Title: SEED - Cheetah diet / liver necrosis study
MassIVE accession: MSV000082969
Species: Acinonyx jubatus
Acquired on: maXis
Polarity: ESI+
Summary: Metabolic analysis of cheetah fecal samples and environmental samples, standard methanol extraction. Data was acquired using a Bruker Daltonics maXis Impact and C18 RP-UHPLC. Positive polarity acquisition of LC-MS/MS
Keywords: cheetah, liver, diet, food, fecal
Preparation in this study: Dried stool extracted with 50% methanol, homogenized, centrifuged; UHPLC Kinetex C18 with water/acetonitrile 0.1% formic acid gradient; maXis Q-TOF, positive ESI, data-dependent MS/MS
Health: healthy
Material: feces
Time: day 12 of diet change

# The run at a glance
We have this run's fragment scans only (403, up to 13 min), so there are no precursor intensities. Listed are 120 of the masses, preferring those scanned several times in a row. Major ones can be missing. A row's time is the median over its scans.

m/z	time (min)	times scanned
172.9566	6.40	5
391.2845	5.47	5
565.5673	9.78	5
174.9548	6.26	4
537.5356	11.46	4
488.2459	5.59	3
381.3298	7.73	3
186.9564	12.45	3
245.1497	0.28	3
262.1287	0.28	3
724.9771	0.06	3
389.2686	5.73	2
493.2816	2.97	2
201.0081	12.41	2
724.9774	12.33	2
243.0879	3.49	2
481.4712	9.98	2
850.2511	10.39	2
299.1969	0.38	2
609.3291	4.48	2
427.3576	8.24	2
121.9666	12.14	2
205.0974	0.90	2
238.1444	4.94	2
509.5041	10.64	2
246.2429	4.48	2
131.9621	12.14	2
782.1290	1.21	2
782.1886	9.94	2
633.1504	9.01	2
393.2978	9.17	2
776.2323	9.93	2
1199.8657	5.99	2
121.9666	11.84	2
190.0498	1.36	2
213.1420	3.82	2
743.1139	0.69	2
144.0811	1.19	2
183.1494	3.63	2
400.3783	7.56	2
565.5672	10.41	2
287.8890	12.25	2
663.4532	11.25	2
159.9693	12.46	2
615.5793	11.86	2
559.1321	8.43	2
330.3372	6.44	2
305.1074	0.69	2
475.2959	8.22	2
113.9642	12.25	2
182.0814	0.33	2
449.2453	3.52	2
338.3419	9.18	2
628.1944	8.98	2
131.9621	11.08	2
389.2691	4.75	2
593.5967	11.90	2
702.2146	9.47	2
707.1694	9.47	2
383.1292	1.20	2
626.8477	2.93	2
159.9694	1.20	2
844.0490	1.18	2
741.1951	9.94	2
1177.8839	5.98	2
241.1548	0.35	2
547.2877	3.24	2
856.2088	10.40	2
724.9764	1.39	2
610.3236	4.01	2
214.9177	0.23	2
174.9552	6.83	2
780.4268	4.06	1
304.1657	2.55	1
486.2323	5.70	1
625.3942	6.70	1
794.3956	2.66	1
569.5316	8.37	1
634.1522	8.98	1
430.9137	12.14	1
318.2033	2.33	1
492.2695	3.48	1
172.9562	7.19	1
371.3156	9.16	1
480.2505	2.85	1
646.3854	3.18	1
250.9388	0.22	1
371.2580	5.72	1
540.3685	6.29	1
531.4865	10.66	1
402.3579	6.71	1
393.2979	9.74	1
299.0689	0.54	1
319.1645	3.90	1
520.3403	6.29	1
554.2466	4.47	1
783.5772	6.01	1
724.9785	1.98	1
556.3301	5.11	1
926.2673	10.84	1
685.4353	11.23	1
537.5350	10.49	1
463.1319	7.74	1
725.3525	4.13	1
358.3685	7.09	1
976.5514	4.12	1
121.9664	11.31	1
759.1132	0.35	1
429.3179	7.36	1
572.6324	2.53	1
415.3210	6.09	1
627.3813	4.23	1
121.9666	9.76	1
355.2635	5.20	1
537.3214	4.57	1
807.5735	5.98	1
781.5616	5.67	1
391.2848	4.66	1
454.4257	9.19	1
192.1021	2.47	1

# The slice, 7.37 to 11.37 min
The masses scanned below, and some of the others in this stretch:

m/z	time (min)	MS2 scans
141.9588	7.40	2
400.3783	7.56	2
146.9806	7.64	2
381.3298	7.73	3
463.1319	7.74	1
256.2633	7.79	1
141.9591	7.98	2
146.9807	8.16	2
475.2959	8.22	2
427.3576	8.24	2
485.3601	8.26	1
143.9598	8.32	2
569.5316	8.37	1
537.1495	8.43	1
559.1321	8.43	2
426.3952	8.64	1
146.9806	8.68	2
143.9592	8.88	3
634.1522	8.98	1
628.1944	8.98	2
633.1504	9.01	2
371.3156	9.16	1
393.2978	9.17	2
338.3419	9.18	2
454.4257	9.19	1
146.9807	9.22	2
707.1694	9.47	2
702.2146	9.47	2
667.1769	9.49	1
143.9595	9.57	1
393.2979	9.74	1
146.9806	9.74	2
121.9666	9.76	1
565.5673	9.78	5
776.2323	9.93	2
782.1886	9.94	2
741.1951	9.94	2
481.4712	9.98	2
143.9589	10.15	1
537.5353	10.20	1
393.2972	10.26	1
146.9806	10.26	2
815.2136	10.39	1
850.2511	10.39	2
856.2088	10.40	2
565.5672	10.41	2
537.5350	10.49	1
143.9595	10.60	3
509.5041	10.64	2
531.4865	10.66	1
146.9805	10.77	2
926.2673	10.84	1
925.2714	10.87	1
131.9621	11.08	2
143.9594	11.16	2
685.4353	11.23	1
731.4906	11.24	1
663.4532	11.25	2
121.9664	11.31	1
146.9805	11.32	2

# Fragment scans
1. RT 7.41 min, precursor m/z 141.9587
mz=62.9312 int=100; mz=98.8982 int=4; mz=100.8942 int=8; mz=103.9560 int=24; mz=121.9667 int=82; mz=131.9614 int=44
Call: Likely inorganic or metal-containing ion. Confidence 0.80.

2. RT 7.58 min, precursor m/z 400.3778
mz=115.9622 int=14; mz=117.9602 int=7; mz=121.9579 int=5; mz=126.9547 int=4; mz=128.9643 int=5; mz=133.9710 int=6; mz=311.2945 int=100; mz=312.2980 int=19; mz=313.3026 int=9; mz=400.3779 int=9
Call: Composition C24H50NO3+; not identified further. A better scan would help confirm this. Confidence 0.94.
Annotated peaks: m/z 400.3779 precursor | m/z 311.2945 C20H39O2+ loss of C4H11NO

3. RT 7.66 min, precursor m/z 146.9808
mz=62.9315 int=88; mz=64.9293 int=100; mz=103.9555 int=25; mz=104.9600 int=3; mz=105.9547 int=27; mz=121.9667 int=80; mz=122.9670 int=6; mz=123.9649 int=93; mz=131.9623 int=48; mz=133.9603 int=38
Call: Likely inorganic or metal-containing ion. Confidence 0.80.

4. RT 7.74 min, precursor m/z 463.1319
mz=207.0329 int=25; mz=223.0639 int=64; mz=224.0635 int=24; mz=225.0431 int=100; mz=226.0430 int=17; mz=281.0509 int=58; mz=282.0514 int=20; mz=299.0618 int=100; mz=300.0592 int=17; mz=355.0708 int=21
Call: No confident formula. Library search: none.

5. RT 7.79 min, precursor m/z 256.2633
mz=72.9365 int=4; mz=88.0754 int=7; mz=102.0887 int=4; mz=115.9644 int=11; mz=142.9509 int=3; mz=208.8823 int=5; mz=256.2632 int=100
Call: Tentative composition C16H34NO+.

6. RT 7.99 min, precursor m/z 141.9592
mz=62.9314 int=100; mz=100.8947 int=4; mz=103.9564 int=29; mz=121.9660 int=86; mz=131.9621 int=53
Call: Likely inorganic or metal-containing ion. Confidence 0.80.

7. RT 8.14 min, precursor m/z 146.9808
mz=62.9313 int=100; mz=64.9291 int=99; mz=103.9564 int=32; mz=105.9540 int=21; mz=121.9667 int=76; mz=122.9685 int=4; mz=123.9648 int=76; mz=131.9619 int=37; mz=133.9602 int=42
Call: Likely inorganic or metal-containing ion. Confidence 0.80.

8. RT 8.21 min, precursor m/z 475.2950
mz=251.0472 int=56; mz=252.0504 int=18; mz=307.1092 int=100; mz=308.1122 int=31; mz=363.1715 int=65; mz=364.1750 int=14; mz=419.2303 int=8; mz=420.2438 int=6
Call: Likely formula C28H43O4P ([M+H]+, ion C28H44O4P+). Confidence 0.90.
Annotated peaks: m/z 363.1715 C20H28O4P+ | m/z 307.1092 C16H20O4P+ | m/z 251.0472 C12H12O4P+

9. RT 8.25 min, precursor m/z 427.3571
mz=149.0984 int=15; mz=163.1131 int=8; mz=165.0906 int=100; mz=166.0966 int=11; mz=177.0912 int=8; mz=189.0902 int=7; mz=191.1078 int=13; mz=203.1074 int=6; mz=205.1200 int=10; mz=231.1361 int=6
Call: Likely formula C29H46O2 ([M+H]+, ion C29H47O2+). A better scan would help confirm this. Confidence 0.70.
Annotated peaks: m/z 203.1074 C13H15O2+ | m/z 191.1078 C12H15O2+ | m/z 177.0912 C11H13O2+ | m/z 165.0906 C10H13O2+ | m/z 163.1131 C11H15O+

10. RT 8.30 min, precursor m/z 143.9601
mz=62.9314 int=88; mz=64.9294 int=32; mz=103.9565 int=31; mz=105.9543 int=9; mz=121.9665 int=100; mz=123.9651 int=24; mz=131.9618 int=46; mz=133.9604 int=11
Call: Likely inorganic or metal-containing ion. Confidence 0.80.

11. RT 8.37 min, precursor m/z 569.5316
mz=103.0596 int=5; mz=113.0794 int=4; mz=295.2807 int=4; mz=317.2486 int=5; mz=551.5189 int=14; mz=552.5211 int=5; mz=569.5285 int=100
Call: Tentative composition C39H69O2+. A better scan would help confirm this. Confidence 0.72.
Annotated peaks: m/z 569.5285 precursor | m/z 551.5189 C39H67O+ loss of H2O | m/z 317.2486 C21H33O2+
Candidates for C39H68O2 [M+H]+, with the chance of each: 0.16 CCCCC=CCC=CCC=CCCCCC1(CCCCCCCCC=CCC=CCCCCC)OC(C)C(C)O1 | 0.07 CCC(O)CC(C)=C(C)CCC(C)CCCC(C)CCCC=C(C)C=CC=C(C)C=CC1C(C)CC(O)CC1(C)C | 0.04 CCCCCC=CCC=CCCCCCCC1(CCCCCCC=CCC=CCCCCC)OC2CC(C)CC2O1 | 0.73 other

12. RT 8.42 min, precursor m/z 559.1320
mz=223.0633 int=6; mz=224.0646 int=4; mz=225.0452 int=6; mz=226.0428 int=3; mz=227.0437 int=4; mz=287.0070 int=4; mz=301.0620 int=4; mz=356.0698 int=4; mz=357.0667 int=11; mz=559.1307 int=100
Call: Likely siloxane background ion. A better scan would help confirm this. Confidence 0.93.

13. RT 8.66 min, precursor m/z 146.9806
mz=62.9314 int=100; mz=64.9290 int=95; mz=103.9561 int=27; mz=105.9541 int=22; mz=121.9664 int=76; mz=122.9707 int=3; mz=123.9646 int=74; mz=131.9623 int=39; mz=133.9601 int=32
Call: Likely inorganic or metal-containing ion. Confidence 0.80.

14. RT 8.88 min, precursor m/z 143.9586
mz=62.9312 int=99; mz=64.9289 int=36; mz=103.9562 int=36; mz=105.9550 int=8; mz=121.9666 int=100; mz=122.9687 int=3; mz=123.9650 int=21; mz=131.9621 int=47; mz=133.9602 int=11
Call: Likely inorganic or metal-containing ion. Confidence 0.80.

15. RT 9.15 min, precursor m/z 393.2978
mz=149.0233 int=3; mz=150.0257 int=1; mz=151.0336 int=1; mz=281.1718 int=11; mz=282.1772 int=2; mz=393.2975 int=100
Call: Composition C22H42NaO4+; not identified further.

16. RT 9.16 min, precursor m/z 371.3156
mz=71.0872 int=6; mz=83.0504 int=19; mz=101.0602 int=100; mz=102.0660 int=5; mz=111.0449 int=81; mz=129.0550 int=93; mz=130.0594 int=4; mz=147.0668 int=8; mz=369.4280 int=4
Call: [M+H]+ of Di(2-ethylhexyl) adipate (C22H42O4); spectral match. CCCCC(CC)COC(=O)CCCCC(=O)OCC(CC)CCCC.
Annotated peaks: m/z 129.0550 C6H9O3+ | m/z 111.0449 C6H7O2+ | m/z 101.0602 C5H9O2+

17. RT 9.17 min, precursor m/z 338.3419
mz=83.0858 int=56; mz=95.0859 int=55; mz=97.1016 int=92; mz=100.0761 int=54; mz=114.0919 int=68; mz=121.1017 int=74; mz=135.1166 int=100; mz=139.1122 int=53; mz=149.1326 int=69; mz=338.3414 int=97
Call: A weak lead: FA 22:1 amide, C22H43NO, [M+H]+. Confidence 0.50.
Annotated peaks: m/z 338.3414 precursor | m/z 149.1326 C11H17+ | m/z 139.1122 C9H15O+ | m/z 135.1166 C10H15+ | m/z 121.1017 C9H13+ | m/z 114.0919 C6H12NO+ | m/z 100.0761 C5H10NO+ | m/z 97.1016 C7H13+ | m/z 95.0859 C7H11+ | m/z 83.0858 C6H11+

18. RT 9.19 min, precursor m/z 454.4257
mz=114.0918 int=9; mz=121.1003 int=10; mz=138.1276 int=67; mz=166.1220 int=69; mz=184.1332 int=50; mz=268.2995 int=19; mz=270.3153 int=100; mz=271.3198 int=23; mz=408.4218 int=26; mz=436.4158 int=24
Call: [M+H]+ of C28H55NO3; a weak lead is 10-(octadecylamino)-10-oxodecanoic acid, CCCCCCCCCCCCCCCCCCNC(=O)CCCCCCCCC(=O)O or something close to it. Confidence 0.69. Likely class: Fatty Acyls.
Annotated peaks: m/z 436.4158 C28H54NO2+ loss of H2O | m/z 408.4218 C27H54NO+ loss of CH2O2 | m/z 270.3153 C18H40N+ | m/z 184.1332 C10H18NO2+ | m/z 138.1276 C9H16N+ | m/z 114.0918 C6H12NO+

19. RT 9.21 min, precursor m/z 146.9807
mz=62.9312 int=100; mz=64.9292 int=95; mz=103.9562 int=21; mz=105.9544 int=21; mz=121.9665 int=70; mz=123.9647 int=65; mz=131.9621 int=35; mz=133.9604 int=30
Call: Likely inorganic or metal-containing ion. Confidence 0.80.

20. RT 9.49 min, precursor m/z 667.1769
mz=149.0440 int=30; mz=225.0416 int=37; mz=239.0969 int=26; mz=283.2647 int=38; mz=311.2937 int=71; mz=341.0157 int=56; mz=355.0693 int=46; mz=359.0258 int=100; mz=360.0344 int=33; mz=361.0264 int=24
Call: Likely siloxane background ion. Confidence 0.95.

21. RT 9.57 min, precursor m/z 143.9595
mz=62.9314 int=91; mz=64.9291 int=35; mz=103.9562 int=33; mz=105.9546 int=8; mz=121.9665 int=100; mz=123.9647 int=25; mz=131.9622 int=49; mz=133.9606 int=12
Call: Likely inorganic or metal-containing ion. Confidence 0.80.

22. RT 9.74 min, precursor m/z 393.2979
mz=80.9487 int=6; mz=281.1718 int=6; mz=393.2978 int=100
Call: Composition C22H42NaO4+; not identified further. A better scan would help confirm this.

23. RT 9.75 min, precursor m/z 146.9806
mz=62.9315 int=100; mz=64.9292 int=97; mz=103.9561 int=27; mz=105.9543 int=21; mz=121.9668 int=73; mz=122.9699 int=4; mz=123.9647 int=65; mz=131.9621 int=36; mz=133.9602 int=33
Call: Likely inorganic or metal-containing ion. Confidence 0.80.

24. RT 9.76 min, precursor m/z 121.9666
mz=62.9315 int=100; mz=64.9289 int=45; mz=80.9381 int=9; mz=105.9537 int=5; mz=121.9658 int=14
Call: Likely inorganic or metal-containing ion. Confidence 0.80.

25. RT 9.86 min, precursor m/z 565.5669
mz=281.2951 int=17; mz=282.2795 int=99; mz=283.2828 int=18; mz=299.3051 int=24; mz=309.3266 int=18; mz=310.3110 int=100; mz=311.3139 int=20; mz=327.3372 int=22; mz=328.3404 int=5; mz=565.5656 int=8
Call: [M+H]+ of C36H72N2O2; probably N-[2-(hexadecanoylamino)ethyl]octadecanamide, CCCCCCCCCCCCCCCCCC(=O)NCCNC(=O)CCCCCCCCCCCCCCC or a near isomer. Confidence 0.73.
Annotated peaks: m/z 565.5656 precursor | m/z 327.3372 C20H43N2O+ | m/z 310.3110 C20H40NO+ | m/z 309.3266 C20H41N2+ | m/z 282.2795 C18H36NO+ | m/z 281.2951 C18H37N2+

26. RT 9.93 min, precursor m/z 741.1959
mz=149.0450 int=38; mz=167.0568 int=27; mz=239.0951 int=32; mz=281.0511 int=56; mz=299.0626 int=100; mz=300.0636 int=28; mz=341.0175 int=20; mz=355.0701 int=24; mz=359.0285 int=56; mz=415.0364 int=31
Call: By mass alone: 167.0568 C6H7N4O2+, 149.0450 C5H9O5+. No confident formula. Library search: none.

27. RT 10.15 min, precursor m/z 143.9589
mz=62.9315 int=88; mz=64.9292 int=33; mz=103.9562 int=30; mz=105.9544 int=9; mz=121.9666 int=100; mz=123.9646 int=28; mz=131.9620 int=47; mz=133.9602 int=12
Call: Likely inorganic or metal-containing ion. Confidence 0.80.

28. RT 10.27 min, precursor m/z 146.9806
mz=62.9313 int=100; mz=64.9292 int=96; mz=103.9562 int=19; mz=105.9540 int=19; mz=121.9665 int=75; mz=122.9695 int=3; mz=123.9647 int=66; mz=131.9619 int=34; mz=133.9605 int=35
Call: Likely inorganic or metal-containing ion. Confidence 0.80.

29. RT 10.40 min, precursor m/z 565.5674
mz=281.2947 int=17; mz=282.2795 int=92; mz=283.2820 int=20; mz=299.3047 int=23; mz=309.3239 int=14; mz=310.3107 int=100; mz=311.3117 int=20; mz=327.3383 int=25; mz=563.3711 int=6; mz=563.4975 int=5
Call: [M+H]+ of C36H72N2O2; probably N-[2-(hexadecanoylamino)ethyl]octadecanamide, CCCCCCCCCCCCCCCCCC(=O)NCCNC(=O)CCCCCCCCCCCCCCC or a near isomer. Confidence 0.73.
Annotated peaks: m/z 327.3383 C20H43N2O+ | m/z 310.3107 C20H40NO+ | m/z 282.2795 C18H36NO+

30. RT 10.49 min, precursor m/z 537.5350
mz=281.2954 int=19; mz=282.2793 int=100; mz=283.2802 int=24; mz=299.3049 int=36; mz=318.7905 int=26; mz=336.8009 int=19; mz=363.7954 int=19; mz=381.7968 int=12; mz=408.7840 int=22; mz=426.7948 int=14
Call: [M+H]+ of C34H68N2O2; a weak lead is N-[2-(hexadecanoylamino)ethyl]hexadecanamide, CCCCCCCCCCCCCCCC(=O)NCCNC(=O)CCCCCCCCCCCCCCC or something close to it. Much of the strong signal is not assigned to this ion.

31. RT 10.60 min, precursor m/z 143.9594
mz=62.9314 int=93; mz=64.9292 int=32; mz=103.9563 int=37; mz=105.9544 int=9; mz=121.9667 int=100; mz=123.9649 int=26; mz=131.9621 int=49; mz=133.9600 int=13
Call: Likely inorganic or metal-containing ion. Confidence 0.80.

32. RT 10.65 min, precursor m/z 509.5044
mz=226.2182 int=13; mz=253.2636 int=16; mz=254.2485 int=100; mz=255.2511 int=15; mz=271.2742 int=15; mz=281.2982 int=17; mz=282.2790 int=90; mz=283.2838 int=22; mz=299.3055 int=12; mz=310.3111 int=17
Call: [M+H]+ of C32H64N2O2; a weak lead is N-[2-(tetradecanoylamino)ethyl]hexadecanamide, CCCCCCCCCCCCCCCC(=O)NCCNC(=O)CCCCCCCCCCCCC or something close to it. Confidence 0.50. Likely class: Fatty Acyls.
Annotated peaks: m/z 310.3111 C20H40NO+ | m/z 299.3055 C18H39N2O+ | m/z 282.2790 C18H36NO+ | m/z 271.2742 C16H35N2O+ | m/z 254.2485 C16H32NO+ | m/z 253.2636 C16H33N2+

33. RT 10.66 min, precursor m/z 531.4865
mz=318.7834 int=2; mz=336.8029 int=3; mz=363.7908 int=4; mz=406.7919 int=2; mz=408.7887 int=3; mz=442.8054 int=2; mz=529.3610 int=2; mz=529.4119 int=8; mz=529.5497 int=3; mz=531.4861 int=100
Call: Appears at about the same time as scan 32, and the two masses fit one molecule, C32H64N2O2, as [M+H]+ there and [M+Na]+ here. So this ion is probably C32H64N2NaO2+.

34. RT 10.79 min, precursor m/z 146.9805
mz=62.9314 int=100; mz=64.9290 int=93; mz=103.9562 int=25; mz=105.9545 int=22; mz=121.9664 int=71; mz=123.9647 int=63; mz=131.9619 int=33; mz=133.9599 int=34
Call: Likely inorganic or metal-containing ion. Confidence 0.80.

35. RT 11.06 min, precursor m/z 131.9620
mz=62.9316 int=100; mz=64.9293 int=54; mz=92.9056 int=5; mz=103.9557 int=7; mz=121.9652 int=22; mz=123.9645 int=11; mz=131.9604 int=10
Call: Likely inorganic or metal-containing ion. Confidence 0.80.

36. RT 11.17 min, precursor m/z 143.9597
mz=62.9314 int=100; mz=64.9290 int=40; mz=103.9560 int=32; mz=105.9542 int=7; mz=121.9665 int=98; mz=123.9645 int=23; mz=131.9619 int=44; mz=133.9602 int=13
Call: Likely inorganic or metal-containing ion. Confidence 0.80.

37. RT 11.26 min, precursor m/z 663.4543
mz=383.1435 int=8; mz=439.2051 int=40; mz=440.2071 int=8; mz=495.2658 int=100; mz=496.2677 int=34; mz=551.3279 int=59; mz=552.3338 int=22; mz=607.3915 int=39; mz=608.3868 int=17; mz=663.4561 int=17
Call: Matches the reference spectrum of Tris(2,4-di-tert-butylphenyl)phosphate. Formula C42H63O4P, ion [M+H]+, structure c1(C(C)(C)C)ccc(OP(=O)(Oc2ccc(C(C)(C)C)cc2C(C)(C)C)Oc2ccc(C(C)(C)C)cc2C(C)(C)C)c(C(C)(C)C)c1.
Annotated peaks: m/z 663.4561 precursor | m/z 607.3915 C38H56O4P+ loss of C4H8 | m/z 551.3279 C34H48O4P+ | m/z 495.2658 C30H40O4P+ | m/z 439.2051 C26H32O4P+

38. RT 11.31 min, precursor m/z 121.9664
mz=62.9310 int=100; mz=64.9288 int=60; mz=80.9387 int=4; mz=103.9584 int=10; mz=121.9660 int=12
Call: Likely inorganic or metal-containing ion. Confidence 0.80.

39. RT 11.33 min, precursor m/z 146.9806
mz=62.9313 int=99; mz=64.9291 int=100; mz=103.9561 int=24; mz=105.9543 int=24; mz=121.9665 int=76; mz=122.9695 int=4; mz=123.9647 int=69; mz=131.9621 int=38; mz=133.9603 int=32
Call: Likely inorganic or metal-containing ion. Confidence 0.80.

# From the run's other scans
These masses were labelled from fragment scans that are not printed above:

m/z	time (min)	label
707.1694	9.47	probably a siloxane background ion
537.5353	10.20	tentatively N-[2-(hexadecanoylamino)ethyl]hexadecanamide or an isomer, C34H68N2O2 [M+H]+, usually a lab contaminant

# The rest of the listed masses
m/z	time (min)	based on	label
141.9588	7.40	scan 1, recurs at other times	probably an inorganic or metal-containing ion (perhaps background, or a peak's tail)
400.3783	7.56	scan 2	probably C24H50NO3+
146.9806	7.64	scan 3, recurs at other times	probably an inorganic or metal-containing ion (perhaps background, or a peak's tail)
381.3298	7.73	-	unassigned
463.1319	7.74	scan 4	unassigned
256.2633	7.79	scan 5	tentatively C16H34NO+
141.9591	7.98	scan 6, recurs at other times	probably an inorganic or metal-containing ion (perhaps background, or a peak's tail)
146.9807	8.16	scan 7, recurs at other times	probably an inorganic or metal-containing ion (perhaps background, or a peak's tail)
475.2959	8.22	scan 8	probably C28H43O4P [M+H]+
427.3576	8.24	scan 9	probably C29H46O2 [M+H]+
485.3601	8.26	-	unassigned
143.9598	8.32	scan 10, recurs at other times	probably an inorganic or metal-containing ion (perhaps background, or a peak's tail)
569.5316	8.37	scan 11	tentatively C39H69O2+
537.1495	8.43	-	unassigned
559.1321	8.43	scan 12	probably a siloxane background ion
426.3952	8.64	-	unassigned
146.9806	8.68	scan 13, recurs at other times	probably an inorganic or metal-containing ion (perhaps background, or a peak's tail)
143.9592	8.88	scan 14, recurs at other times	probably an inorganic or metal-containing ion (perhaps background, or a peak's tail)
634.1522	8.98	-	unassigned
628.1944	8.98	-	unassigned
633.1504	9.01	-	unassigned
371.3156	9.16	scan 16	putatively Di(2-ethylhexyl) adipate, C22H42O4 [M+H]+, usually a lab contaminant
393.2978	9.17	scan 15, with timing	probably [M+Na]+ of the molecule that gives 371.3156 (putatively Di(2-ethylhexyl) adipate), usually a lab contaminant
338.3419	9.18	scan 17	tentatively FA 22:1 amide, C22H43NO [M+H]+, usually a lab contaminant
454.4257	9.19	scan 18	tentatively 10-(octadecylamino)-10-oxodecanoic acid or an isomer, C28H55NO3 [M+H]+, usually a lab contaminant
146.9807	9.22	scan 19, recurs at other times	probably an inorganic or metal-containing ion (perhaps background, or a peak's tail)
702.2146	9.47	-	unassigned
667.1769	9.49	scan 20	probably a siloxane background ion
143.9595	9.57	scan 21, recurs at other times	probably an inorganic or metal-containing ion (perhaps background, or a peak's tail)
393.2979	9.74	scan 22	probably C22H42NaO4+
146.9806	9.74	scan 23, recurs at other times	probably an inorganic or metal-containing ion (perhaps background, or a peak's tail)
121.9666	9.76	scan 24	probably an inorganic or metal-containing ion
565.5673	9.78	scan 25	likely N-[2-(hexadecanoylamino)ethyl]octadecanamide or an isomer, C36H72N2O2 [M+H]+, usually a lab contaminant
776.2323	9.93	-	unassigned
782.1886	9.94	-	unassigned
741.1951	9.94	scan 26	unassigned
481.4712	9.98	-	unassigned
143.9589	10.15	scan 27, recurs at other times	probably an inorganic or metal-containing ion (perhaps background, or a peak's tail)
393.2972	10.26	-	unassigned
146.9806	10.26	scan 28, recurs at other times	probably an inorganic or metal-containing ion (perhaps background, or a peak's tail)
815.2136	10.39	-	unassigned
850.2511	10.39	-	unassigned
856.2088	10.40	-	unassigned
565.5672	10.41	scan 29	likely N-[2-(hexadecanoylamino)ethyl]octadecanamide or an isomer, C36H72N2O2 [M+H]+, usually a lab contaminant
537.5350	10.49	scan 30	tentatively N-[2-(hexadecanoylamino)ethyl]hexadecanamide or an isomer, C34H68N2O2 [M+H]+ (the spectrum may be mixed), usually a lab contaminant
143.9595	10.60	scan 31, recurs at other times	probably an inorganic or metal-containing ion (perhaps background, or a peak's tail)
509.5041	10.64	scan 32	tentatively N-[2-(tetradecanoylamino)ethyl]hexadecanamide or an isomer, C32H64N2O2 [M+H]+, usually a lab contaminant
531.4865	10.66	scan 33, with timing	probably [M+Na]+ of the molecule that gives 509.5041 (C32H64N2O2), usually a lab contaminant
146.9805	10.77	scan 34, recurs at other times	probably an inorganic or metal-containing ion (perhaps background, or a peak's tail)
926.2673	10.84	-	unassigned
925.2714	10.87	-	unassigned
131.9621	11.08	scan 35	probably an inorganic or metal-containing ion
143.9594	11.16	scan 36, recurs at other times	probably an inorganic or metal-containing ion (perhaps background, or a peak's tail)
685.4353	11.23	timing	probably [M+Na]+ of the molecule that gives 663.4532 (putatively Tris(2,4-di-tert-butylphenyl)phosphate), usually a lab contaminant
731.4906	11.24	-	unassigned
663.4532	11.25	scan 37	putatively Tris(2,4-di-tert-butylphenyl)phosphate, C42H63O4P [M+H]+, usually a lab contaminant
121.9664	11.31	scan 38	probably an inorganic or metal-containing ion
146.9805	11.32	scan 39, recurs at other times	probably an inorganic or metal-containing ion (perhaps background, or a peak's tail)

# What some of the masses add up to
- At 9.16 min, 2 masses probably come from one molecule, putatively Di(2-ethylhexyl) adipate (C22H42O4), usually a lab contaminant: 371.3156 [M+H]+ and 393.2978 [M+Na]+.
- At 10.64 min, 2 masses probably come from one molecule, tentatively N-[2-(tetradecanoylamino)ethyl]hexadecanamide or an isomer (C32H64N2O2), usually a lab contaminant: 509.5041 [M+H]+ and 531.4865 [M+Na]+.
- At 11.25 min, 2 masses probably come from one molecule, putatively Tris(2,4-di-tert-butylphenyl)phosphate (C42H63O4P), usually a lab contaminant: 663.4532 [M+H]+ and 685.4353 [M+Na]+.